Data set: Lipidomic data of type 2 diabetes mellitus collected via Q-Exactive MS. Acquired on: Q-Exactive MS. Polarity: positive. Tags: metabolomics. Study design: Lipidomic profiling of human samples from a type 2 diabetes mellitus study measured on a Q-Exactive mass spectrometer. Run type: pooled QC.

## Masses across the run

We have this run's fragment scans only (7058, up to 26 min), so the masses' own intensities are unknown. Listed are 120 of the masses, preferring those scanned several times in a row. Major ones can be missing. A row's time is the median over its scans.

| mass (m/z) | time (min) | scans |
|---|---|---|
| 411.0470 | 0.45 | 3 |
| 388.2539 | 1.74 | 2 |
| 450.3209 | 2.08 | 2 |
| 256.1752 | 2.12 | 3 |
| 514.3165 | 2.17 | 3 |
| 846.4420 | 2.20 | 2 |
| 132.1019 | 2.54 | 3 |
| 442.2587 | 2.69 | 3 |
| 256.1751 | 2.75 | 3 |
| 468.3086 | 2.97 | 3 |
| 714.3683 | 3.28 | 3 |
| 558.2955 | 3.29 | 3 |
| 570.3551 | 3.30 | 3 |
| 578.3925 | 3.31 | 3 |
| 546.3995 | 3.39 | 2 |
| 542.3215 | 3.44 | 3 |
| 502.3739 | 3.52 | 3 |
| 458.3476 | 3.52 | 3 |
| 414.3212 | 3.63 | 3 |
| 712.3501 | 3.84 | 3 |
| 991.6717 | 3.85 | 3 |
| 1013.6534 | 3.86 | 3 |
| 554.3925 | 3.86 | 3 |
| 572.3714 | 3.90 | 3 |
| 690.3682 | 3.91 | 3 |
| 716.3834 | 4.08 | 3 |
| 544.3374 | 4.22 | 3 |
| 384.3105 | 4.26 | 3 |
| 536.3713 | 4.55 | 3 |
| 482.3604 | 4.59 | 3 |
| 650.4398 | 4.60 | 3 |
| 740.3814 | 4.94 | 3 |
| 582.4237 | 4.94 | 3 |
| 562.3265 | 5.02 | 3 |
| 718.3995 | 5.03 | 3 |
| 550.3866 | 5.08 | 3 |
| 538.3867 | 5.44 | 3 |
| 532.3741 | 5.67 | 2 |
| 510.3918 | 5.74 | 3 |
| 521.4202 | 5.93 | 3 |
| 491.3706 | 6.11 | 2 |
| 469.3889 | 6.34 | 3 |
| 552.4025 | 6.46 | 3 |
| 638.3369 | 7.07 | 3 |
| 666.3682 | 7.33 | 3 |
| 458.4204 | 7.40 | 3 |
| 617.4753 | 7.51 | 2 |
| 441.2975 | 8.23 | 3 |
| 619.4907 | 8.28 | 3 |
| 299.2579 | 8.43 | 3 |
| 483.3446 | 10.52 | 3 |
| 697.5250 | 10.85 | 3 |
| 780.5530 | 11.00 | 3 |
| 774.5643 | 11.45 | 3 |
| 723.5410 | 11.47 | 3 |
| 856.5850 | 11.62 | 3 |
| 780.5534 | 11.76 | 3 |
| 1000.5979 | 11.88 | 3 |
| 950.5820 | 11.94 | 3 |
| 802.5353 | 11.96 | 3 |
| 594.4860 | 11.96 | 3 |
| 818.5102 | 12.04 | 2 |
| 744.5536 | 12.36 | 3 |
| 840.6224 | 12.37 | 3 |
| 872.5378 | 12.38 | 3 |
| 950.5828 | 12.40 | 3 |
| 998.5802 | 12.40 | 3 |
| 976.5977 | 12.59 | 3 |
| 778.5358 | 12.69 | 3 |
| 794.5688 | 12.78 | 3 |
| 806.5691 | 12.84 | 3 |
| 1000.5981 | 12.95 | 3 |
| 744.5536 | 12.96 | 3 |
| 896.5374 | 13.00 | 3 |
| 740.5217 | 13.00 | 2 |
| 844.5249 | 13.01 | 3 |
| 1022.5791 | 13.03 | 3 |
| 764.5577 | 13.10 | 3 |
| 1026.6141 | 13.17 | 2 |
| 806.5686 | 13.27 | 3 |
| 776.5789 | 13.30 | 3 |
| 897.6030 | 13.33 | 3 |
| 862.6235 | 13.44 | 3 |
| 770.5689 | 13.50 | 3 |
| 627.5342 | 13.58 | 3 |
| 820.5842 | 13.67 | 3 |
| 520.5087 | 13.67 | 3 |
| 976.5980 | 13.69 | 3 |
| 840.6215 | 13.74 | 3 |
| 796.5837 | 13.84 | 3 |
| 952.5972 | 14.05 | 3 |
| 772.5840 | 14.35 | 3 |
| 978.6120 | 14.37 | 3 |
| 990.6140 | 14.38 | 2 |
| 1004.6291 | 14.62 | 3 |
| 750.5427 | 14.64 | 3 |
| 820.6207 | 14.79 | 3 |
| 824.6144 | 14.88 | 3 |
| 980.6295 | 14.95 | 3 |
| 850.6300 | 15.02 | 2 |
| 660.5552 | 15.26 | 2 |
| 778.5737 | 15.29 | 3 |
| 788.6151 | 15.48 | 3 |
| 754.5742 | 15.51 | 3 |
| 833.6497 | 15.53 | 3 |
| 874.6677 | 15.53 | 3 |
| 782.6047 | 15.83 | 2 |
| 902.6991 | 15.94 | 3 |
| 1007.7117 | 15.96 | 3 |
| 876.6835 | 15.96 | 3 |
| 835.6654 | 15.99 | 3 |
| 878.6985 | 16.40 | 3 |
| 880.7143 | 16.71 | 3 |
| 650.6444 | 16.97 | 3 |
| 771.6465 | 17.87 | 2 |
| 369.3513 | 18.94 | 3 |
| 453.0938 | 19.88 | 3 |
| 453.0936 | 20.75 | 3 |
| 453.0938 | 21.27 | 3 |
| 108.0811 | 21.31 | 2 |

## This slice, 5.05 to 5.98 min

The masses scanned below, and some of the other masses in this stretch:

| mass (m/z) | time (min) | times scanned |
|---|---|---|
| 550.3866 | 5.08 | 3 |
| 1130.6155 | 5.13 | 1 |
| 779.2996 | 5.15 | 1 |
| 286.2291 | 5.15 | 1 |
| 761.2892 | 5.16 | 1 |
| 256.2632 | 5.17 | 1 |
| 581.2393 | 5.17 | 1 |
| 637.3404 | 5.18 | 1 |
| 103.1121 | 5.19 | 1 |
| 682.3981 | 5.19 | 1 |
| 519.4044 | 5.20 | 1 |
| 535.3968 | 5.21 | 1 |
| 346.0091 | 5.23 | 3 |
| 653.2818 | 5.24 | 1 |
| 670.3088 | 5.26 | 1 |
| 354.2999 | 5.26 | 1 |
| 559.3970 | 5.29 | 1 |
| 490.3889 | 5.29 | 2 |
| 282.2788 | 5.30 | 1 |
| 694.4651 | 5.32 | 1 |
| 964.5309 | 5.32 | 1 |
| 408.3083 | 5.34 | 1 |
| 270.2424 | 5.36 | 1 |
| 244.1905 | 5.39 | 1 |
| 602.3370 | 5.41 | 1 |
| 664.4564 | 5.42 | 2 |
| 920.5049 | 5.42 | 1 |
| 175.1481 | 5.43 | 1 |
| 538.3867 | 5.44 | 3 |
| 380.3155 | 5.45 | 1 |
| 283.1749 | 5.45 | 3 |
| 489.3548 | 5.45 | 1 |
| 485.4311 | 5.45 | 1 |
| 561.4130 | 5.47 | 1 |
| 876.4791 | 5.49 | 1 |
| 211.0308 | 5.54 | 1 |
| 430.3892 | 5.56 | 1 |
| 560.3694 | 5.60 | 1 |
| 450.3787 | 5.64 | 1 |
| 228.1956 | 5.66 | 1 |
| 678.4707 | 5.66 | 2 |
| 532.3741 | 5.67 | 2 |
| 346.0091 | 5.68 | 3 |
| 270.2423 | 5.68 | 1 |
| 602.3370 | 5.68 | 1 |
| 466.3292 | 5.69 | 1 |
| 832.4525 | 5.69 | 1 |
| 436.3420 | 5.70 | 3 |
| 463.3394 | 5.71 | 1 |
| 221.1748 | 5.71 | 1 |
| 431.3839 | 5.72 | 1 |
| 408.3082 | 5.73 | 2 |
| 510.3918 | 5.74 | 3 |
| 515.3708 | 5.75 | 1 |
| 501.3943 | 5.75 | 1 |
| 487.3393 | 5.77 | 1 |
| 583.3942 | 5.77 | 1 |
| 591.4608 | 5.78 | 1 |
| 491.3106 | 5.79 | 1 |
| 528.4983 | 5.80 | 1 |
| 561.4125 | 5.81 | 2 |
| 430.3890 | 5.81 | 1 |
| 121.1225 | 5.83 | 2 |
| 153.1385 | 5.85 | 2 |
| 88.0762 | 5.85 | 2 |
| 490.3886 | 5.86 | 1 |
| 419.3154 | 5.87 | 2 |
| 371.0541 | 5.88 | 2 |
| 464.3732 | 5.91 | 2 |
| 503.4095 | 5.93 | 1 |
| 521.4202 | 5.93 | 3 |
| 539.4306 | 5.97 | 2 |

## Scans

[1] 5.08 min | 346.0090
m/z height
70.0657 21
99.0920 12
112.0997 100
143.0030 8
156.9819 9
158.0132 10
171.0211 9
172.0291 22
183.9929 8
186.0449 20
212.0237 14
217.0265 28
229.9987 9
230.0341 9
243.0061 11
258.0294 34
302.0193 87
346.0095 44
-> Losses from the precursor: CO2 to 302.0193. By mass alone: 99.0920 C5H11N2+, 70.0657 C4H8N+. Often a marker: 70.0657 (proline immonium); isomers are possible. No formula scored well. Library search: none.

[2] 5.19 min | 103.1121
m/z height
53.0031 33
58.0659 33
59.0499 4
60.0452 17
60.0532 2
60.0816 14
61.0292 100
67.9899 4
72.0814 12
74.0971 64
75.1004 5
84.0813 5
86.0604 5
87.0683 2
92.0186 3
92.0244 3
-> By mass alone: 74.0971 C4H12N+, 72.0814 C4H10N+. No formula scored well. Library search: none.

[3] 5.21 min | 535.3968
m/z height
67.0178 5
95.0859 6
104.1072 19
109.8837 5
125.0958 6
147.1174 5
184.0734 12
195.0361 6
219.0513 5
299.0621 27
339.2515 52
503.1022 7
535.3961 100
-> By mass alone: 147.1174 C11H15+, 104.1072 C5H14NO+, 95.0859 C7H11+, 67.0178 C4H3O+. Often a marker: 104.1072 (choline); isomers are possible. No formula scored well. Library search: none.

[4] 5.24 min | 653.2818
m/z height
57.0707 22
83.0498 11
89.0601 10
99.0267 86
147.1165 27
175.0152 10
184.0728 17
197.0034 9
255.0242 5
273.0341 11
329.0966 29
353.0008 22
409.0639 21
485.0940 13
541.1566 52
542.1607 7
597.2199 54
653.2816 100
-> Losses from the precursor: C4H8 to 597.2199. By mass alone: 89.0601 C4H9O2+, 83.0498 C5H7O+. No formula scored well. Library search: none.

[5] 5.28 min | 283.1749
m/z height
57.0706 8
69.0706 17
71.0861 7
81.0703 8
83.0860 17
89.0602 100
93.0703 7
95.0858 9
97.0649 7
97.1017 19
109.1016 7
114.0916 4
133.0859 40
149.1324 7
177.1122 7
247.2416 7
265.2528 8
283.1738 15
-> [M+H]+ of C12H26O7, probably Hexaethylene glycol, OCCOCCOCCOCCOCCOCCO. Confidence 0.84.
Peaks: 57.0706 = C4H9+; 69.0706 = C5H9+; 71.0861 = C5H11+; 81.0703 = C6H9+; 83.0860 = C6H11+; 89.0602 = C4H9O2+ (*CCOCCO); 93.0703 = C7H9+; 95.0858 = C7H11+; 97.0649 = C6H9O+; 97.1017 = C7H13+; 109.1016 = C8H13+; 133.0859 = C6H13O3+ (*CCOCCOCCO); 149.1324 = C11H17+; 177.1122 = C8H17O4+ (*CCOCCOCCOCCO); 283.1738 = precursor
Ranked candidates for C12H26O7 [M+H]+: Hexaethylene glycol, OCCOCCOCCOCCOCCOCCO (0.84); not listed (0.16)

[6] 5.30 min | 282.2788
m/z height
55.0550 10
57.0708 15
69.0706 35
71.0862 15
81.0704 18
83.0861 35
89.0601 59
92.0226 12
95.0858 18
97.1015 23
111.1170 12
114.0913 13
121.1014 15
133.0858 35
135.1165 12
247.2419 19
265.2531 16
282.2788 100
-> Composition C18H36NO+; not identified further. Confidence 1.00. Class: Fatty Acyls.
Peaks: 55.0550 = C4H7+; 57.0708 = C4H9+; 69.0706 = C5H9+; 71.0862 = C5H11+; 81.0704 = C6H9+; 83.0861 = C6H11+; 95.0858 = C7H11+; 97.1015 = C7H13+; 111.1170 = C8H15+; 114.0913 = C6H12NO+; 121.1014 = C9H13+; 135.1165 = C10H15+; 247.2419 = C18H31+ (H2O + NH3 lost); 265.2531 = C18H33O+ (NH3 lost); 282.2788 = precursor

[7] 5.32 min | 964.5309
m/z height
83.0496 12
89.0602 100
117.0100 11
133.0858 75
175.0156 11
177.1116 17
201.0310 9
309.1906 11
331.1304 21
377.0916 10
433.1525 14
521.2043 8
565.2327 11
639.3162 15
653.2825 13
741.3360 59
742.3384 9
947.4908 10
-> By mass alone: 89.0602 C4H9O2+, 83.0496 C5H7O+. Often a marker: 89.0602 (polyethylene glycol unit); isomers are possible. No formula scored well. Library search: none.

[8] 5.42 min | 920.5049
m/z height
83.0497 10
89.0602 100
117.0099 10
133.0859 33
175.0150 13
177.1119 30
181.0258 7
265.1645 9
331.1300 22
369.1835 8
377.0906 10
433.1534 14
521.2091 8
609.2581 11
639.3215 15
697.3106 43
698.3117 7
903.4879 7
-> By mass alone: 133.0859 C6H13O3+, 89.0602 C4H9O2+, 83.0497 C5H7O+. Often a marker: 133.0859 (polyethylene glycol unit), 89.0602 (polyethylene glycol unit); isomers are possible. No formula scored well. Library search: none.

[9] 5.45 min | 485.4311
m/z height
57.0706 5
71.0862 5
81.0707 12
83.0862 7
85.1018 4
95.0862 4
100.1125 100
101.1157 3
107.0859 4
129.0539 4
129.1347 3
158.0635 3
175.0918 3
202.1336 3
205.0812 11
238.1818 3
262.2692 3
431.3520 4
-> Ranked ion formulas (unconfirmed): C28H57N2O4+, score 0.66. If right, neutral C28H56N2O4, [M+H]+. Under C28H57N2O4+: assigned ions: 107.0859 C8H11+, 100.1125 C6H14N+, 95.0862 C7H11+, 85.1018 C6H13+, 83.0862 C6H11+, 81.0707 C6H9+, 71.0862 C5H11+, 57.0706 C4H9+. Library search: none.

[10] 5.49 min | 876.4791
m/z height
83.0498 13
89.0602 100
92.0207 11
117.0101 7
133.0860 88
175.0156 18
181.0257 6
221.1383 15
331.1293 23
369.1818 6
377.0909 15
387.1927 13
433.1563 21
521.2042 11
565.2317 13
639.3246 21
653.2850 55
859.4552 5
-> By mass alone: 133.0860 C6H13O3+, 89.0602 C4H9O2+, 83.0498 C5H7O+. Often a marker: 133.0860 (polyethylene glycol unit), 89.0602 (polyethylene glycol unit); isomers are possible. No formula scored well. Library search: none.

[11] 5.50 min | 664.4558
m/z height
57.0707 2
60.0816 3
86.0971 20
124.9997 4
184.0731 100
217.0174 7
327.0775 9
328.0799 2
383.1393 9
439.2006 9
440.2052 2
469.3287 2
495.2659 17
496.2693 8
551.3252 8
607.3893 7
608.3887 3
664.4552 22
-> Ion formula probably C34H67NO9P+. Confidence 0.87.
Peaks: 86.0971 = C5H12N+; 184.0731 = C5H15NO4P+; 664.4552 = precursor

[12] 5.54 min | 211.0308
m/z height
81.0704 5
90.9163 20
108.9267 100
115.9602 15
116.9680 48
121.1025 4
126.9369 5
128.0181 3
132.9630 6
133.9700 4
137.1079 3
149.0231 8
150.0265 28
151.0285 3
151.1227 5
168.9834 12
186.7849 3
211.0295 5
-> Reads as inorganic or metal-containing ion. Confidence 0.80.

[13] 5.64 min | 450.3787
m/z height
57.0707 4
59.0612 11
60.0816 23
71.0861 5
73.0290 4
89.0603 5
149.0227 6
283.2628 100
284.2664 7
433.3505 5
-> Composition C24H52NO6+; not identified further. Some main peaks are unassigned, so the spectrum may be mixed.

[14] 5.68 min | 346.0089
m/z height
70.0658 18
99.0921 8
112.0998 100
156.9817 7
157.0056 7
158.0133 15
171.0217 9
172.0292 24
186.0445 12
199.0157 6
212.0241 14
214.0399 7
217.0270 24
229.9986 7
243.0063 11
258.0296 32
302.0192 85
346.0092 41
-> Losses from the precursor: CO2 to 302.0192. By mass alone: 99.0921 C5H11N2+, 70.0658 C4H8N+. Often a marker: 70.0658 (proline immonium); isomers are possible. No formula scored well. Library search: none.

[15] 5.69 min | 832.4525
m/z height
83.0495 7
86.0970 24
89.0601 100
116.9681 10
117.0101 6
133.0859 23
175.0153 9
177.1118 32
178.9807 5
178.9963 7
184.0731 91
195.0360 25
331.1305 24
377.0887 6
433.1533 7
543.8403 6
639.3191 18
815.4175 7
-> By mass alone: 133.0859 C6H13O3+, 89.0601 C4H9O2+, 86.0970 C5H12N+, 83.0495 C5H7O+. Often a marker: 133.0859 (polyethylene glycol unit), 89.0601 (polyethylene glycol unit); isomers are possible. No formula scored well. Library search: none.

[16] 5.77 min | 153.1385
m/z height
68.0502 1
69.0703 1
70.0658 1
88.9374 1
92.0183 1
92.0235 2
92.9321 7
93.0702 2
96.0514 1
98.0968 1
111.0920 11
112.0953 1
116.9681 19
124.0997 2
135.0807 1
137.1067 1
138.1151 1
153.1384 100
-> Composition C9H17N2+; not identified further.

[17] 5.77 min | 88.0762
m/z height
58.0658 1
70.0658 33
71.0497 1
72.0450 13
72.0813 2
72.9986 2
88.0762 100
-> Ion C4H10NO+, likely [M+H]+ of C4H9NO; structure open. Confidence 0.83.
Peaks: 70.0658 = C4H8N+ (H2O lost); 72.0450 = C3H6NO+ (CH4 lost); 88.0762 = precursor

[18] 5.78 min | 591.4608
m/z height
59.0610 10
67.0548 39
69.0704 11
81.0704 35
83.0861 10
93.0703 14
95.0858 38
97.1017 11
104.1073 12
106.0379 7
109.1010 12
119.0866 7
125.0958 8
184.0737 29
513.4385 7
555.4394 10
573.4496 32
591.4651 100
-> By mass alone: 109.1010 C8H13+, 104.1073 C5H14NO+, 97.1017 C7H13+, 95.0858 C7H11+, 93.0703 C7H9+, 83.0861 C6H11+, 81.0704 C6H9+, 69.0704 C5H9+, 67.0548 C5H7+, 59.0610 C2H7N2+. Often a marker: 104.1073 (choline); isomers are possible. No formula scored well. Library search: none.

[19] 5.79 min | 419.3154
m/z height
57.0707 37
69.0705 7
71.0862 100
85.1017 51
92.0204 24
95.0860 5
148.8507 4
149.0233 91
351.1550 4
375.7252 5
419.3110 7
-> Ion C26H43O4+, likely [M+H]+ of C26H42O4; structure open. Confidence 0.96.
Peaks: 57.0707 = C4H9+; 69.0705 = C5H9+; 71.0862 = C5H11+; 85.1017 = C6H13+; 95.0860 = C7H11+; 149.0233 = C8H5O3+

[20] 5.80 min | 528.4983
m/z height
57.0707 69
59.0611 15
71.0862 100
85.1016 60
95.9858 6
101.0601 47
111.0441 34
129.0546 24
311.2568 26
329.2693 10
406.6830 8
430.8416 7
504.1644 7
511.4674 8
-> Ion C32H66NO4+, likely [M+NH4]+ of C32H62O4; structure open. Confidence 0.88.
Peaks: 57.0707 = C4H9+; 71.0862 = C5H11+; 85.1016 = C6H13+; 101.0601 = C5H9O2+; 111.0441 = C6H7O2+; 129.0546 = C6H9O3+; 329.2693 = C19H37O4+
Ranked candidates for C32H62O4 [M+NH4]+: bis(11-methyldodecyl) hexanedioate, CC(C)CCCCCCCCCCOC(=O)CCCCC(=O)OCCCCCCCCCCC(C)C (0.16); ditridecyl hexanedioate, CCCCCCCCCCCCCOC(=O)CCCCC(=O)OCCCCCCCCCCCCC (0.12); not listed (0.72)

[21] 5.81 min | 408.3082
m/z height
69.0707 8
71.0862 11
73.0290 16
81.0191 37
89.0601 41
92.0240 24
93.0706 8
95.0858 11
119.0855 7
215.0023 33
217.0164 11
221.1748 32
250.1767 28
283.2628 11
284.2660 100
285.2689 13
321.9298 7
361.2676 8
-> By mass alone: 119.0855 C9H11+, 95.0858 C7H11+, 93.0706 C7H9+, 89.0601 C4H9O2+, 73.0290 C3H5O2+, 71.0862 C5H11+. Often a marker: 89.0601 (polyethylene glycol unit); isomers are possible. No formula scored well. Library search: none.

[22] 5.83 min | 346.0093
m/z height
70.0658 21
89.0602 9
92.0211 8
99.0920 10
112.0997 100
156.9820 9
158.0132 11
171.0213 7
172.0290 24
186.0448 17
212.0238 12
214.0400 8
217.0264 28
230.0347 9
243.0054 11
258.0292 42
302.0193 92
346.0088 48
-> By mass alone: 99.0920 C5H11N2+, 89.0602 C4H9O2+, 70.0658 C4H8N+. Often a marker: 70.0658 (proline immonium); isomers are possible. No formula scored well. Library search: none.

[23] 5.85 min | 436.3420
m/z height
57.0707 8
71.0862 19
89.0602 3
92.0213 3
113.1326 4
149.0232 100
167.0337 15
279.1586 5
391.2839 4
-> Ion C26H46NO4+, likely [M+NH4]+ of C26H42O4; structure open. Confidence 0.92. Class: Benzene and substituted derivatives.
Peaks: 57.0707 = C4H9+; 71.0862 = C5H11+; 149.0232 = C8H5O3+; 167.0337 = C8H7O4+
Ranked candidates for C26H42O4 [M+NH4]+: Dinonyl phthalate, CCCCCCCCCOC(=O)c1ccccc1C(=O)OCCCCCCCCC (0.11); Octyl decyl phthalate, CCCCCCCCCCOC(=O)c1ccccc1C(=O)OCCCCCCCC (0.05); 1-O-heptyl 2-O-undecyl benzene-1,2-dicarboxylate, CCCCCCCCCCCOC(=O)c1ccccc1C(=O)OCCCCCCC (0.04); bis(2-ethylheptyl) benzene-1,2-dicarboxylate, CCCCCC(CC)COC(=O)c1ccccc1C(=O)OCC(CC)CCCCC (0.03); not listed (0.77)

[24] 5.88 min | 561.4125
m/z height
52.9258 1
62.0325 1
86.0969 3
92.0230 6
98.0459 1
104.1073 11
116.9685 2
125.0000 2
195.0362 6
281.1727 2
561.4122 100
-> By mass alone: 104.1073 C5H14NO+, 86.0969 C5H12N+. Often a marker: 104.1073 (choline), 86.0969 (leucine or isoleucine immonium); isomers are possible. No formula scored well. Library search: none.

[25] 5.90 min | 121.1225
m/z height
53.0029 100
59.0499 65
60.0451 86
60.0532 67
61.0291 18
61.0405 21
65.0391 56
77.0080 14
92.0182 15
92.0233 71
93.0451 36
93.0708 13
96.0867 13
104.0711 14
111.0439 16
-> No formula scored well. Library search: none.

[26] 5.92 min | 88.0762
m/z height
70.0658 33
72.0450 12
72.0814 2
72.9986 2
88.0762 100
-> Ion C4H10NO+, likely [M+H]+ of C4H9NO; structure open. Confidence 0.83.
Peaks: 70.0658 = C4H8N+ (H2O lost); 72.0450 = C3H6NO+ (CH4 lost); 88.0762 = precursor

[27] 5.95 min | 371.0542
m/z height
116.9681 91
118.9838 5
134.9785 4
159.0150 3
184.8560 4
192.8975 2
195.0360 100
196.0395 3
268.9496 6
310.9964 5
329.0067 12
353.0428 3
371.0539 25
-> Reads as metal adduct ion. Confidence 0.78.

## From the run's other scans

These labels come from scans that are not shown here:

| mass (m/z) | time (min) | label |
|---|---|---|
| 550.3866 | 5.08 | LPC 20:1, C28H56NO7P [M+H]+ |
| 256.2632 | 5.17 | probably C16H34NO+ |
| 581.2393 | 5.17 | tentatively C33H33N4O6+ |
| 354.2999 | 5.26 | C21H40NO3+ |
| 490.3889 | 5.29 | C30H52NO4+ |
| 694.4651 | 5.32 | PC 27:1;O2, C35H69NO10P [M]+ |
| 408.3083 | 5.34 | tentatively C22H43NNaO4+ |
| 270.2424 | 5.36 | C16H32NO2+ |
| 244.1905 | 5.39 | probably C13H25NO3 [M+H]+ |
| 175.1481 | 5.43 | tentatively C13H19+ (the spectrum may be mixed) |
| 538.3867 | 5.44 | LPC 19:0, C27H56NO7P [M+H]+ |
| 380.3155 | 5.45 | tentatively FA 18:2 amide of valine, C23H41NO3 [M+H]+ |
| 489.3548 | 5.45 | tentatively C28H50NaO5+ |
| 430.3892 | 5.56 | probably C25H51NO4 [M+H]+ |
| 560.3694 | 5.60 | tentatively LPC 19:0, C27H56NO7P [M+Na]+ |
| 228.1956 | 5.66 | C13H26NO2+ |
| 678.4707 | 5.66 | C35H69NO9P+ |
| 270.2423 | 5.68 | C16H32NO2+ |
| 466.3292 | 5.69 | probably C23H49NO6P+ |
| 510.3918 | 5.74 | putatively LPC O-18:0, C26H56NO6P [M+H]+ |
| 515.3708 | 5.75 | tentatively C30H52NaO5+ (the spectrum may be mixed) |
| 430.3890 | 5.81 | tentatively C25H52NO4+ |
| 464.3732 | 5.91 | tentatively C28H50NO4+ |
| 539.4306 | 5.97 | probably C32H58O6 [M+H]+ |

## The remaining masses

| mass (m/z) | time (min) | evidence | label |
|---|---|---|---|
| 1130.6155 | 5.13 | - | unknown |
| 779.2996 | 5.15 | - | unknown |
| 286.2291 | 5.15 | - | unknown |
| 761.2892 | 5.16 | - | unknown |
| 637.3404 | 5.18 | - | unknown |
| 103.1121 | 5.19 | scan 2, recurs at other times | unknown (perhaps background, or a peak's tail) |
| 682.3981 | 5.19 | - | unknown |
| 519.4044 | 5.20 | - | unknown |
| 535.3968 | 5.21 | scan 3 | unknown |
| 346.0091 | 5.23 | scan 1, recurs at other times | unknown (perhaps background, or a peak's tail) |
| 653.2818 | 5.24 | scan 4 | unknown |
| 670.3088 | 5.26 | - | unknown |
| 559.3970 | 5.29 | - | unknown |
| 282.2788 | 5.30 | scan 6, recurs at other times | C18H36NO+ (perhaps background, or a peak's tail) |
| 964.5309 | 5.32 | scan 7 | unknown |
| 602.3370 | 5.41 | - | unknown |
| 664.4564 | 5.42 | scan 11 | tentatively C34H67NO9P+ |
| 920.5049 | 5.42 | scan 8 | unknown |
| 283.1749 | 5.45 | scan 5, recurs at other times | likely Hexaethylene glycol, C12H26O7 [M+H]+, usually a lab contaminant (perhaps background, or a peak's tail) |
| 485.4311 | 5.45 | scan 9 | unknown |
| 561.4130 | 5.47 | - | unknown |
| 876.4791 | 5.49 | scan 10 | unknown |
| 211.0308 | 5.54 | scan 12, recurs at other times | probably an inorganic or metal-containing ion (perhaps background, or a peak's tail) |
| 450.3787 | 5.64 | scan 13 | probably C24H52NO6+ (the spectrum may be mixed) |
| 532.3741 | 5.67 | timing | probably [M+Na]+ of the molecule that gives 510.3918 (putatively LPC O-18:0) |
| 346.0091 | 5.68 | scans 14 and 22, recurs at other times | unknown (perhaps background, or a peak's tail) |
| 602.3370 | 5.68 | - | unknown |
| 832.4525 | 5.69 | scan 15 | unknown |
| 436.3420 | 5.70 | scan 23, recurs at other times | probably C26H42O4 [M+NH4]+ (perhaps background, or a peak's tail) |
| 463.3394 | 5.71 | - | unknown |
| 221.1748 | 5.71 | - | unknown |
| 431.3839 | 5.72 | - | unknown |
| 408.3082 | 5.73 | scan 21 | unknown |
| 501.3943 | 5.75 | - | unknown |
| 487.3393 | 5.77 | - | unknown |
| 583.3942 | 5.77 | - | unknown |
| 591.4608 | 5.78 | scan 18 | unknown |
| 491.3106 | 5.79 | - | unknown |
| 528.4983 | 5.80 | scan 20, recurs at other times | probably C32H62O4 [M+NH4]+ (perhaps background, or a peak's tail) |
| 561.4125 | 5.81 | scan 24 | unknown |
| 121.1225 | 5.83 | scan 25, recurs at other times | unknown (perhaps background, or a peak's tail) |
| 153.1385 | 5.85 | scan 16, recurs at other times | probably C9H17N2+ (perhaps background, or a peak's tail) |
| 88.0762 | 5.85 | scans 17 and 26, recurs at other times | probably C4H9NO [M+H]+ (perhaps background, or a peak's tail) |
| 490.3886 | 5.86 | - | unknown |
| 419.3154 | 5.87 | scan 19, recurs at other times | probably C26H42O4 [M+H]+ (perhaps background, or a peak's tail) |
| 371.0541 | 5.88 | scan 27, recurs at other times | probably a metal adduct ion (perhaps background, or a peak's tail) |
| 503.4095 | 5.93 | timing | probably [M+H-2H2O]+ of the molecule that gives 539.4306 (C32H58O6) |
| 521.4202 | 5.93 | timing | probably [M+H-H2O]+ of the molecule that gives 539.4306 (C32H58O6) |

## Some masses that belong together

- At 5.74 min, 2 masses probably come from one molecule, putatively LPC O-18:0 (C26H56NO6P): 510.3918 [M+H]+ and 532.3741 [M+Na]+.
- At 5.97 min, 3 masses probably come from one molecule, C32H58O6: 539.4306 [M+H]+, 521.4202 [M+H-H2O]+ and 503.4095 [M+H-2H2O]+.